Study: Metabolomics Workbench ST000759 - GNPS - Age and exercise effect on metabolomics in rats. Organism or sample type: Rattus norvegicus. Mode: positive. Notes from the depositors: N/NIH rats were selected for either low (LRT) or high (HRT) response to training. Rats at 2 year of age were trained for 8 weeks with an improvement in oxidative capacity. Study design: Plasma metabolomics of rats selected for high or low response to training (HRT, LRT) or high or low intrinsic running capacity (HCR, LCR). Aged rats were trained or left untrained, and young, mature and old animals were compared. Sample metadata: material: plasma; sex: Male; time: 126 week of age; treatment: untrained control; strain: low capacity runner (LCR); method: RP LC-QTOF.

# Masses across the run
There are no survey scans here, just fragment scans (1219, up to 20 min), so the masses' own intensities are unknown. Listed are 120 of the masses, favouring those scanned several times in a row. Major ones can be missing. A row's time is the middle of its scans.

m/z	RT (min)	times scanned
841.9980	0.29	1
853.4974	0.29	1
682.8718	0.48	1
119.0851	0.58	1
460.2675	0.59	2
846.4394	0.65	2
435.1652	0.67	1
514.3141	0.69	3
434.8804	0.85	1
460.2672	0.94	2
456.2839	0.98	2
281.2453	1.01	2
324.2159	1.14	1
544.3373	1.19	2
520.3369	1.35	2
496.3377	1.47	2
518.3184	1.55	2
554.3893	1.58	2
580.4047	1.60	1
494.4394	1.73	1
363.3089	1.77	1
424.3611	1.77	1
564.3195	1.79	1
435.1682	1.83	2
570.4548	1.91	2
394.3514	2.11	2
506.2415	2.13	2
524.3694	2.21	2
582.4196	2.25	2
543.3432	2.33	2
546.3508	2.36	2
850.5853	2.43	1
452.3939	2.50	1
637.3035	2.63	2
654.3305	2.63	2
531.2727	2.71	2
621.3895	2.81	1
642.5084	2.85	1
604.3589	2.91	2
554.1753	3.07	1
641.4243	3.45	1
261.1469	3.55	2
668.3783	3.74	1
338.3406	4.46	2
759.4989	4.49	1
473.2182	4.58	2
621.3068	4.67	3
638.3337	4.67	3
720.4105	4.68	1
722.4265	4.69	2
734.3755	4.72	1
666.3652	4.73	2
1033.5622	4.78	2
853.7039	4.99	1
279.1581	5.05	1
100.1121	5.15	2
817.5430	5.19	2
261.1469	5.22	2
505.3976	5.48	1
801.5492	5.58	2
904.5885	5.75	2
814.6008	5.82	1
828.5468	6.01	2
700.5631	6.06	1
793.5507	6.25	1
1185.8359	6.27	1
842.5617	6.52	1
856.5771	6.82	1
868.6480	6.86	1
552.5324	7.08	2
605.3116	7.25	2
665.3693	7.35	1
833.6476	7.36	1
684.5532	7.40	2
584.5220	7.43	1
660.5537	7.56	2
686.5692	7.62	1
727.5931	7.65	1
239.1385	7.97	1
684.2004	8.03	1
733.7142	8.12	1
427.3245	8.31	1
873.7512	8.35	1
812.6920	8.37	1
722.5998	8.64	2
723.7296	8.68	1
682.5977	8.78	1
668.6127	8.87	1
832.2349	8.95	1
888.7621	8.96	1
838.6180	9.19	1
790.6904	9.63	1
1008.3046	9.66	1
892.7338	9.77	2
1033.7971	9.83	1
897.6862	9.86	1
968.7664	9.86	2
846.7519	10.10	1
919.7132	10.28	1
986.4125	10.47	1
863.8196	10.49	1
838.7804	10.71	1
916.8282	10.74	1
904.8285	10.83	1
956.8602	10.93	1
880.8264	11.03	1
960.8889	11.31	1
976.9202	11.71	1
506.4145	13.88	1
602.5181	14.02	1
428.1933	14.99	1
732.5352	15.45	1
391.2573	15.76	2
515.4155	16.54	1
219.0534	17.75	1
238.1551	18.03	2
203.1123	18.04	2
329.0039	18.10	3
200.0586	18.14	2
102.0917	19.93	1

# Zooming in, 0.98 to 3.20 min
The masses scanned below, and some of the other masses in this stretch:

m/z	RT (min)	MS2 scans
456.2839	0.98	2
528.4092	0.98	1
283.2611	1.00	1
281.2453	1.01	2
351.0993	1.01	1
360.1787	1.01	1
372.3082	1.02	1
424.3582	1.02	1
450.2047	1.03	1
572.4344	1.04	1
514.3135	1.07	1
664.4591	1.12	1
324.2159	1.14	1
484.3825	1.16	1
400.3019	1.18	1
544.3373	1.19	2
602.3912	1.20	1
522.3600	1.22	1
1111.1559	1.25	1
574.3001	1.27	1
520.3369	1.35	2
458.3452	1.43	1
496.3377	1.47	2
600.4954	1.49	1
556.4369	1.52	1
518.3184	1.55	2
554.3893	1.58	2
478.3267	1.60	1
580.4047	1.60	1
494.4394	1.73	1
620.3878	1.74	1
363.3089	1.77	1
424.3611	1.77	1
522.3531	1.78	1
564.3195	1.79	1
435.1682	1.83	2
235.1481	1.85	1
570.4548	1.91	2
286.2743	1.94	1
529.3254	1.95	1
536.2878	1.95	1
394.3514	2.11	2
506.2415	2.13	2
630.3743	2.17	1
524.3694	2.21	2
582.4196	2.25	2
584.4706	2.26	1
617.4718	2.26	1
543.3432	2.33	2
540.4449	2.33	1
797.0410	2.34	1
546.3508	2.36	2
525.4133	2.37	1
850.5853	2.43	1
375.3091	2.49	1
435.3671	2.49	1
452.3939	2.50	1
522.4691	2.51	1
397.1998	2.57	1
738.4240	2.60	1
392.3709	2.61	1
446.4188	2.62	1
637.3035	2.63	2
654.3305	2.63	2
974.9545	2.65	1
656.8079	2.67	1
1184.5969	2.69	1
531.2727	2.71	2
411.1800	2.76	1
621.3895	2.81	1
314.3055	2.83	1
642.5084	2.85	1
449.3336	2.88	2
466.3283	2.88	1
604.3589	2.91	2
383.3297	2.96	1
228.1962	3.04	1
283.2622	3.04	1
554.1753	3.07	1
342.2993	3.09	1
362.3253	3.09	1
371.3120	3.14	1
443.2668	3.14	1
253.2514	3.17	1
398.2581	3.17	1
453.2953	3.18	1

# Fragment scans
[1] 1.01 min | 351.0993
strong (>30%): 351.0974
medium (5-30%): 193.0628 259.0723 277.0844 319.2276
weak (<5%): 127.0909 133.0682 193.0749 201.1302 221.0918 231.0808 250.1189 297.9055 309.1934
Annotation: Ion formula probably C19H20KO4+. This ion alone may not settle the call.

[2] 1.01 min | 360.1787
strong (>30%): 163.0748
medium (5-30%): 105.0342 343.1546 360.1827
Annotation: [M+NH4]+ of C20H22O5; a weak lead is Di(propylene glycol) dibenzoate, CC(COCC(C)OC(=O)c1ccccc1)OC(=O)c1ccccc1 or something close to it.
Assigned peaks: 105.0342 C7H5O+; 163.0748 C10H11O2+ loss of C10H15NO3; 343.1546 C20H23O5+ loss of NH3; 360.1827 C20H26NO5+ (precursor)
Ranked candidates for C20H22O5 [M+NH4]+: Di(propylene glycol) dibenzoate, CC(COCC(C)OC(=O)c1ccccc1)OC(=O)c1ccccc1 (40%); 3-(3-benzoyloxypropoxy)propyl benzoate, O=C(OCCCOCCCOC(=O)c1ccccc1)c1ccccc1 (8%); 2-(2-benzoyloxypropoxy)propyl benzoate, CC(COC(=O)c1ccccc1)OCC(C)OC(=O)c1ccccc1 (4%); 2-(1-benzoyloxypropan-2-yloxy)propyl benzoate, CC(COC(=O)c1ccccc1)OC(C)COC(=O)c1ccccc1 (3%); something else (45%)

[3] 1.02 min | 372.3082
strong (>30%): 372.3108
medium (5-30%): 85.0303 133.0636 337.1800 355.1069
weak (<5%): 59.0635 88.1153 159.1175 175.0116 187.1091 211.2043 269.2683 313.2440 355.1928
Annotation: Ion formula probably C21H42NO4+. This spectrum alone may not be enough to confirm it.

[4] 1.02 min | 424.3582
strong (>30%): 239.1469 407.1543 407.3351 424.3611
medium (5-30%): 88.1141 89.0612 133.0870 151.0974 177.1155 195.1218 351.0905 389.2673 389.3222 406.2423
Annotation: Ion formula probably C22H50NO6+.

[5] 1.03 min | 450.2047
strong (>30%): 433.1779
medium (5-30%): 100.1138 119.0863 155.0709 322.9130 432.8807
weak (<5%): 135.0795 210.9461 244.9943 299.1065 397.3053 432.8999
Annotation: By mass alone: 155.0709 C8H11O3+, 119.0863 C9H11+.

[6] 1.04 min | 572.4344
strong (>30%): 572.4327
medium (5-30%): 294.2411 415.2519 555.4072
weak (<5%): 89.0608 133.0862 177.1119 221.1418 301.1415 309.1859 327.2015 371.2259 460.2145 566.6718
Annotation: The ion is C28H62NO10+.
Assigned peaks: 133.0862 C6H13O3+; 177.1119 C8H17O4+; 294.2411 C18H32NO2+; 327.2015 C14H31O8+; 371.2259 C16H35O9+; 415.2519 C18H39O10+ loss of C10H23N; 555.4072 C28H59O10+ loss of NH3; 572.4327 C28H62NO10+ (precursor)

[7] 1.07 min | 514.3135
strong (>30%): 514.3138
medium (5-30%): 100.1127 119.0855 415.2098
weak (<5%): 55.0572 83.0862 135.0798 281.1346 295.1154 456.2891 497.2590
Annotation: By mass alone: 119.0855 C9H11+, 100.1127 C6H14N+, 83.0862 C6H11+.

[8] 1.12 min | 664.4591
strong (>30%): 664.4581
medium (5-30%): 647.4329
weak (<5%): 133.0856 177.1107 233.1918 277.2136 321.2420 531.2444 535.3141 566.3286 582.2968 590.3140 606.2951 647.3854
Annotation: Ion formula probably C34H66NO11+. This spectrum alone may not be enough to confirm it.
Assigned peaks: 133.0856 C6H13O3+; 321.2420 C20H33O3+; 535.3141 C26H47O11+ loss of C8H19N; 647.4329 C34H63O11+ loss of NH3; 664.4581 C34H66NO11+ (precursor)
Ranked candidates for C34H62O11 [M+NH4]+: Oxtoxynol-10, CC(C)(C)CC(C)(C)c1ccc(OCCOCCOCCOCCOCCOCCOCCOCCOCCOCCO)cc1 (13%); CCCCCCCCc1ccc(OCCOCCOCCOCCOCCOCCOCCOCCOCCOCCO)cc1 (4%); something else (83%)

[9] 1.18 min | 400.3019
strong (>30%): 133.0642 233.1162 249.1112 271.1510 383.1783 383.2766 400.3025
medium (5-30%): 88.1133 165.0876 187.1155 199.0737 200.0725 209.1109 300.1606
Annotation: Ion formula probably C22H42NO5+. This scan alone may not settle the call.

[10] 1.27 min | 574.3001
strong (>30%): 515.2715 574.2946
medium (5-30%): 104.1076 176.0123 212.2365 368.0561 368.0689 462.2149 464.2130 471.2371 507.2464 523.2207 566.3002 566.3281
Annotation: By mass alone: 104.1076 C5H14NO+.

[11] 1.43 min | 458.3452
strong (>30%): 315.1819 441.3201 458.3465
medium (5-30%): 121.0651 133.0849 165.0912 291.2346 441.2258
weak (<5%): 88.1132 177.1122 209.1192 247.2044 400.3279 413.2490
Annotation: C25H48NO6+; most likely C25H44O6 as [M+NH4]+. No structure assigned. Likely class: Benzene and substituted derivatives.
Assigned peaks: 121.0651 C8H9O+; 165.0912 C10H13O2+; 247.2044 C17H27O+; 315.1819 C16H27O6+ loss of C9H21N; 441.3201 C25H45O6+ loss of NH3; 458.3465 C25H48NO6+ (precursor)
Ranked candidates for C25H44O6 [M+NH4]+: CCCCCCC(C)(C)c1ccc(OCCOCCOCCOCCOCCO)cc1 (50%); CCCCCCCCCc1ccc(OCCOCCOCCOCCOCCO)cc1 (6%); CCC(C)CCC(CC)c1ccc(OCCOCCOCCOCCOCCO)cc1 (4%); CCCCCC(C)(CC)c1ccc(OCCOCCOCCOCCOCCO)cc1 (4%); something else (36%)

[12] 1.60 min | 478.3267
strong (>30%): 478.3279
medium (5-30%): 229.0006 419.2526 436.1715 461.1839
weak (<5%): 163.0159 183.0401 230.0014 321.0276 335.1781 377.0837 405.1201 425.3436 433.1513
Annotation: The ion is C24H49NO6P+. This ion alone may not settle the call.

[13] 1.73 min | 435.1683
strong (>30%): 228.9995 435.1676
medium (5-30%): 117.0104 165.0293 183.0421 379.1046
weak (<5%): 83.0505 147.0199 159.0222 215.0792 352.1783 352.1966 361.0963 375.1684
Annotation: Ion formula probably C19H33O7P2+. This scan alone may not settle the call.

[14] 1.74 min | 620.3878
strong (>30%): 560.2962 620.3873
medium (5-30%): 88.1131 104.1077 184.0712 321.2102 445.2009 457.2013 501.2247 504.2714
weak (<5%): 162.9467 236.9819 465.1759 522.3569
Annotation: Ion formula probably C31H59NO9P+.

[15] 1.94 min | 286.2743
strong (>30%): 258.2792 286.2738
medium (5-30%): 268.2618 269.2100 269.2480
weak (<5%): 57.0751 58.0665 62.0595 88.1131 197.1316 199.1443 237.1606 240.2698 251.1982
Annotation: C17H36NO2+; most likely C17H35NO2 as [M+H]+. No structure assigned.
Assigned peaks: 88.1131 C5H14N+ loss of C12H22O2; 240.2698 C16H34N+ loss of CH2O2; 258.2792 C16H36NO+ loss of CO; 268.2618 C17H34NO+ loss of H2O; 269.2480 C17H33O2+ loss of NH3; 286.2738 C17H36NO2+ (precursor)

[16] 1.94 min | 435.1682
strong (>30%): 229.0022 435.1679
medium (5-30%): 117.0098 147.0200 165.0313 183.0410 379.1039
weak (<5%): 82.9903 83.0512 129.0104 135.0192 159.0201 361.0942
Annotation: C19H33O7P2+; most likely C19H32O7P2 as [M+H]+. No structure assigned. Likely class: Benzene and substituted derivatives.
Assigned peaks: 147.0200 C5H8O3P+; 159.0201 C6H8O3P+; 165.0313 C5H10O4P+; 229.0022 C5H11O6P2+; 435.1679 C19H33O7P2+ (precursor)
Ranked candidates for C19H32O7P2 [M+H]+: CC(C)(C)c1ccc(OP2OCC(CO)(COP(O)O)CO2)c(C(C)(C)C)c1 (in silico) (20%); something else (80%)

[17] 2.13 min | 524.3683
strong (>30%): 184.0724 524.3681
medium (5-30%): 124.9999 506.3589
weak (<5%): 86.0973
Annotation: C26H54NO7P, seen as [M+H]+: LPC 18:0.
Assigned peaks: 86.0973 C5H12N+; 184.0724 C5H15NO4P+; 506.3589 C26H53NO6P+ loss of H2O; 524.3681 C26H55NO7P+ (precursor)

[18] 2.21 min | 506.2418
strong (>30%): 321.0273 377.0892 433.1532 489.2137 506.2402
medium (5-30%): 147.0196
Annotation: C23H42NO7P2+; most likely C23H38O7P2 as [M+NH4]+. No structure assigned.
Assigned peaks: 147.0196 C5H8O3P+; 321.0273 C11H15O7P2+ loss of C12H27N; 377.0892 C15H23O7P2+ loss of C8H19N; 433.1532 C19H31O7P2+ loss of C4H11N; 489.2137 C23H39O7P2+ loss of NH3; 506.2402 C23H42NO7P2+ (precursor)
Ranked candidates for C23H38O7P2 [M+NH4]+: CC(C)(C)c1cc(C(C)(C)C)c(OP2OCC3(CO2)COP(=O)(O)OC3)c(C(C)(C)C)c1 (in silico) (18%); something else (82%)

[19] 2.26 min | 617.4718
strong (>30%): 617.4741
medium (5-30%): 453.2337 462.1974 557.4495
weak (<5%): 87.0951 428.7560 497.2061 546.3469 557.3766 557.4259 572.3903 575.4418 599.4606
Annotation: The ion is C36H66NaO6+. This ion alone may not settle the call.

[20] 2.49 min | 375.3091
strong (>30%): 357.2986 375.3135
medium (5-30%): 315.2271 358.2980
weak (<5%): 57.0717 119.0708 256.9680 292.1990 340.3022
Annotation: Candidate ion formulas, none certain: C21H43O5+, score 0.90. If right, neutral C21H42O5, [M+H]+.

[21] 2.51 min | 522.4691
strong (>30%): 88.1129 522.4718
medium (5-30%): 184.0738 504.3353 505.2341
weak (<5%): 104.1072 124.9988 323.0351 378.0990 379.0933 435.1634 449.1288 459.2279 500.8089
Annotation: By mass alone: 104.1072 C5H14NO+, 88.1129 C5H14N+.

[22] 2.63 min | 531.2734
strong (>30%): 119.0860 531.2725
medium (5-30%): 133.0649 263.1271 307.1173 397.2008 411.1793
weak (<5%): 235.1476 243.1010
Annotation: Ion formula probably C33H39O6+. This ion alone may not settle the call.
Assigned peaks: 119.0860 C9H11+; 133.0649 C9H9O+; 235.1476 C18H19+; 243.1010 C15H15O3+; 263.1271 C15H19O4+; 307.1173 C16H19O6+; 397.2008 C24H29O5+ loss of C9H10O; 411.1793 C24H27O6+ loss of C9H12; 531.2725 C33H39O6+ (precursor)

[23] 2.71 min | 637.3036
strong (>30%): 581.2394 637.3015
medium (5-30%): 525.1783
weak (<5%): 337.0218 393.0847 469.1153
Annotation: Ion formula probably C33H51O8P2+. This ion alone may not settle the call.
Assigned peaks: 393.0847 C15H23O8P2+; 469.1153 C21H27O8P2+ loss of C12H24; 525.1783 C25H35O8P2+ loss of C8H16; 581.2394 C29H43O8P2+ loss of C4H8; 637.3015 C33H51O8P2+ (precursor)

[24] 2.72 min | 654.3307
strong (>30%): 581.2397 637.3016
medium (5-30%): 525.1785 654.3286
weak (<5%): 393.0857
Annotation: [M+NH4]+ of C33H50O8P2; best candidate, uncertain: CC(C)(C)c1ccc(OP2(=O)OCC3(CO2)COP(=O)(Oc2ccc(C(C)(C)C)cc2C(C)(C)C)OC3)c(C(C)(C)C)c1.
Assigned peaks: 525.1785 C25H35O8P2+ loss of C8H19N; 581.2397 C29H43O8P2+ loss of C4H11N; 637.3016 C33H51O8P2+ loss of NH3; 654.3286 C33H54NO8P2+ (precursor)
Ranked candidates for C33H50O8P2 [M+NH4]+: CC(C)(C)c1ccc(OP2(=O)OCC3(CO2)COP(=O)(Oc2ccc(C(C)(C)C)cc2C(C)(C)C)OC3)c(C(C)(C)C)c1 (63%); something else (37%)

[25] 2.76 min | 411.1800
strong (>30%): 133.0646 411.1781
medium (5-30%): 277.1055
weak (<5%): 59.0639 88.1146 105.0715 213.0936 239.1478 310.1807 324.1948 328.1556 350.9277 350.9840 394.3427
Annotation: Unknown.

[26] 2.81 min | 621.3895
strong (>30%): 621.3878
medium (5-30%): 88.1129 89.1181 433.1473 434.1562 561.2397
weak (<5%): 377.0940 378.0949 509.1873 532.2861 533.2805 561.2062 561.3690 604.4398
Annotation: Precursor loses C2H4O2 to 561.3690. By mass alone: 88.1129 C5H14N+.

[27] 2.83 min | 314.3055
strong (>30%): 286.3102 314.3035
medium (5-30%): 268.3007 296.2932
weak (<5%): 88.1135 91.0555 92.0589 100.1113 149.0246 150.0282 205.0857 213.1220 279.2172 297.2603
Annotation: C19H40NO2+; most likely C19H39NO2 as [M+H]+. No structure assigned.
Assigned peaks: 268.3007 C18H38N+ loss of CH2O2; 286.3102 C18H40NO+ loss of CO; 296.2932 C19H38NO+ loss of H2O; 314.3035 C19H40NO2+ (precursor)
Ranked candidates for C19H39NO2 [M+H]+: N-(1-hydroxyoctadecan-2-yl)formamide, CCCCCCCCCCCCCCCCC(CO)NC=O (16%); something else (84%)

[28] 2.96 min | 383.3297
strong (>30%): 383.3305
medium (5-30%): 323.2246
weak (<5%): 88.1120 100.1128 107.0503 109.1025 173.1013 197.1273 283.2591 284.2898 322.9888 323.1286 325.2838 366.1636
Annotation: By mass alone: 100.1128 C6H14N+, 88.1120 C5H14N+.

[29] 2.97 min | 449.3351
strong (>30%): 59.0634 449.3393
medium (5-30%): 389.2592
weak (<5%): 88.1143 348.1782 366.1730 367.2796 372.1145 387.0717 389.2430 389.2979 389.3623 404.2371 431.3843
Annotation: The ion is C26H45N2O4+. This ion alone may not settle the call.

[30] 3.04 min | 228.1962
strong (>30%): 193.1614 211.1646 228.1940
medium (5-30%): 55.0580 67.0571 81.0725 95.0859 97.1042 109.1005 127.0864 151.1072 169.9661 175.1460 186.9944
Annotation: By mass alone: 109.1005 C8H13+, 95.0859 C7H11+.

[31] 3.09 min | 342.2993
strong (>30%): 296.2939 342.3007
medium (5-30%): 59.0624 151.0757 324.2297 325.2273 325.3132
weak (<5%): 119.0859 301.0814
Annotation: [M+H]+ of C20H39NO3; a weak lead is CCCCCCCCCCCCCCCN1CC(O)CC1C(=O)O or something close to it.
Assigned peaks: 119.0859 C9H11+; 151.0757 C9H11O2+; 296.2939 C19H38NO+ loss of CH2O2; 342.3007 C20H40NO3+ (precursor)

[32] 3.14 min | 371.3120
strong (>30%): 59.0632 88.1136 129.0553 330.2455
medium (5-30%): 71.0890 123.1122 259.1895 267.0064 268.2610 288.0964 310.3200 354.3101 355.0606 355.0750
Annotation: By mass alone: 129.0553 C6H9O3+.

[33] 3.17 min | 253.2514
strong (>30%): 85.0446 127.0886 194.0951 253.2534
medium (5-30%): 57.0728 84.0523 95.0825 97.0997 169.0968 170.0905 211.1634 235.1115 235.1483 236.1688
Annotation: Ion formula probably C17H33O+. This spectrum alone may not be enough to confirm it. Some main peaks are unassigned, so the spectrum may be mixed.

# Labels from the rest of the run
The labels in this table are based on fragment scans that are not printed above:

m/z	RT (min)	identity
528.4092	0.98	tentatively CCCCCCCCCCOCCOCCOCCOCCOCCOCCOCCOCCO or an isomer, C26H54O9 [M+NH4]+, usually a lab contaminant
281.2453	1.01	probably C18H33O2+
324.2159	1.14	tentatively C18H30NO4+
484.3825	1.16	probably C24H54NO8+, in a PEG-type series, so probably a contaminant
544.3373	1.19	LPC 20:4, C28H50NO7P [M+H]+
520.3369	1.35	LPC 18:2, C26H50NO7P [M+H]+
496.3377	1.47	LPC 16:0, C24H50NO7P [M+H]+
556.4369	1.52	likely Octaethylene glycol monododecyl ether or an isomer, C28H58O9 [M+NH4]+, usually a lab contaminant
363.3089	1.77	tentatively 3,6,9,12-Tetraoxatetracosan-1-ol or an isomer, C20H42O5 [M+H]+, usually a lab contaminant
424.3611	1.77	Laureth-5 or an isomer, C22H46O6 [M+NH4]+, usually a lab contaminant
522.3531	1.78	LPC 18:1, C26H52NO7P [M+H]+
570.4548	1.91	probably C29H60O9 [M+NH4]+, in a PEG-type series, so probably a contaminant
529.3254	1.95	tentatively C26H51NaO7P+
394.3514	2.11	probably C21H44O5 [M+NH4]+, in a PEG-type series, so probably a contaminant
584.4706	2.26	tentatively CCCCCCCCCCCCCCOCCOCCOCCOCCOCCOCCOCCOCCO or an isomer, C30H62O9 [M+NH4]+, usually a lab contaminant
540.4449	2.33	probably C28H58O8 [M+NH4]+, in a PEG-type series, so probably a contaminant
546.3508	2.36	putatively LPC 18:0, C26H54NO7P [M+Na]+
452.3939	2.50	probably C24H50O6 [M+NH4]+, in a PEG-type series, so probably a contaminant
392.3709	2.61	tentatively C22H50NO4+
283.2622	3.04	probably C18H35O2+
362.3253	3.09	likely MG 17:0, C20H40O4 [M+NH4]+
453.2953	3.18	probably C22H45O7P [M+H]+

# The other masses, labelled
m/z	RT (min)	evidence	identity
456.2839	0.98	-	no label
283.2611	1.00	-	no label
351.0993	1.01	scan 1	tentatively C19H20KO4+
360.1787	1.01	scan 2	tentatively Di(propylene glycol) dibenzoate or an isomer, C20H22O5 [M+NH4]+, usually a lab contaminant
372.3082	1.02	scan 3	tentatively C21H42NO4+
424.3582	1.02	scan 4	tentatively C22H50NO6+, in a PEG-type series, so probably a contaminant
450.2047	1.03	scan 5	no label
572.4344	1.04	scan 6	C28H62NO10+, in a PEG-type series, so probably a contaminant
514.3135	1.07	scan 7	no label
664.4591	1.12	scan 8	tentatively C34H66NO11+
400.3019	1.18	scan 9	tentatively C22H42NO5+
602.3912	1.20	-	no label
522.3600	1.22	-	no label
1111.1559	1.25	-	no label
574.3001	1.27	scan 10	no label
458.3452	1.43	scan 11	probably C25H44O6 [M+NH4]+
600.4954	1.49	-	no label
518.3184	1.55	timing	probably [M+Na]+ of the molecule that gives 496.3377 (LPC 16:0)
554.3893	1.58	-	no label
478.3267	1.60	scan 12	probably C24H49NO6P+
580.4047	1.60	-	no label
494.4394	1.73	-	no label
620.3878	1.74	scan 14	tentatively C31H59NO9P+
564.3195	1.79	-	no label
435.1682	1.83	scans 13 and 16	probably C19H32O7P2 [M+H]+
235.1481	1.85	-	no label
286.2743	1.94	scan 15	probably C17H35NO2 [M+H]+
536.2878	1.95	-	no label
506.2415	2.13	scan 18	probably C23H38O7P2 [M+NH4]+
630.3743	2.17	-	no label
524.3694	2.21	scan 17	putatively LPC 18:0, C26H54NO7P [M+H]+
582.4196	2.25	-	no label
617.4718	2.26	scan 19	probably C36H66NaO6+
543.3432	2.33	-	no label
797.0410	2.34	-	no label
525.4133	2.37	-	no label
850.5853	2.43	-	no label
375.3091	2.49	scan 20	no label
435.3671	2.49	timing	probably [M+H]+ of the molecule that gives 452.3939 (C24H50O6), in a PEG-type series, so probably a contaminant
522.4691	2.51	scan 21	no label
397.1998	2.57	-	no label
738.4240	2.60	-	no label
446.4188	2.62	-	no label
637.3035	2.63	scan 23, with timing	probably [M+H]+ of the molecule that gives 654.3305 (C33H50O8P2), usually a lab contaminant
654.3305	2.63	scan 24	tentatively CC(C)(C)c1ccc(OP2(=O)OCC3(CO2)COP(=O)(Oc2ccc(C(C)(C)C)cc2C(C)(C)C)OC3)c(C(C)(C)C)c1, C33H50O8P2 [M+NH4]+, usually a lab contaminant
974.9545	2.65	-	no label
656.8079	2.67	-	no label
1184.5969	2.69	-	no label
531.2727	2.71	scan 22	tentatively C33H39O6+
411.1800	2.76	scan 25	no label
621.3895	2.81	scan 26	no label
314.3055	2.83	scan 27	probably C19H39NO2 [M+H]+
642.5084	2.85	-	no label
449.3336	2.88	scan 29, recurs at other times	probably C26H45N2O4+ (perhaps background, or a peak's tail)
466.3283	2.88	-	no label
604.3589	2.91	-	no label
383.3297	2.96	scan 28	no label
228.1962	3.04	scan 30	no label
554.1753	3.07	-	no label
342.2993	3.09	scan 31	tentatively CCCCCCCCCCCCCCCN1CC(O)CC1C(=O)O or an isomer, C20H39NO3 [M+H]+
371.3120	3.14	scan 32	no label
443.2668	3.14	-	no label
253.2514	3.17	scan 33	tentatively C17H33O+ (the spectrum may be mixed)
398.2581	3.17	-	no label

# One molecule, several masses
- At 1.47 min, 2 masses probably come from one molecule, LPC 16:0 (C24H50NO7P): 496.3377 [M+H]+ and 518.3184 [M+Na]+.
- At 2.50 min, 2 masses probably come from one molecule, C24H50O6, in a PEG-type series, so probably a contaminant: 452.3939 [M+NH4]+ and 435.3671 [M+H]+.
- At 2.63 min, 2 masses probably come from one molecule, tentatively CC(C)(C)c1ccc(OP2(=O)OCC3(CO2)COP(=O)(Oc2ccc(C(C)(C)C)cc2C(C)(C)C)OC3)c(C(C)(C)C)c1 (C33H50O8P2), usually a lab contaminant: 654.3305 [M+NH4]+ and 637.3035 [M+H]+.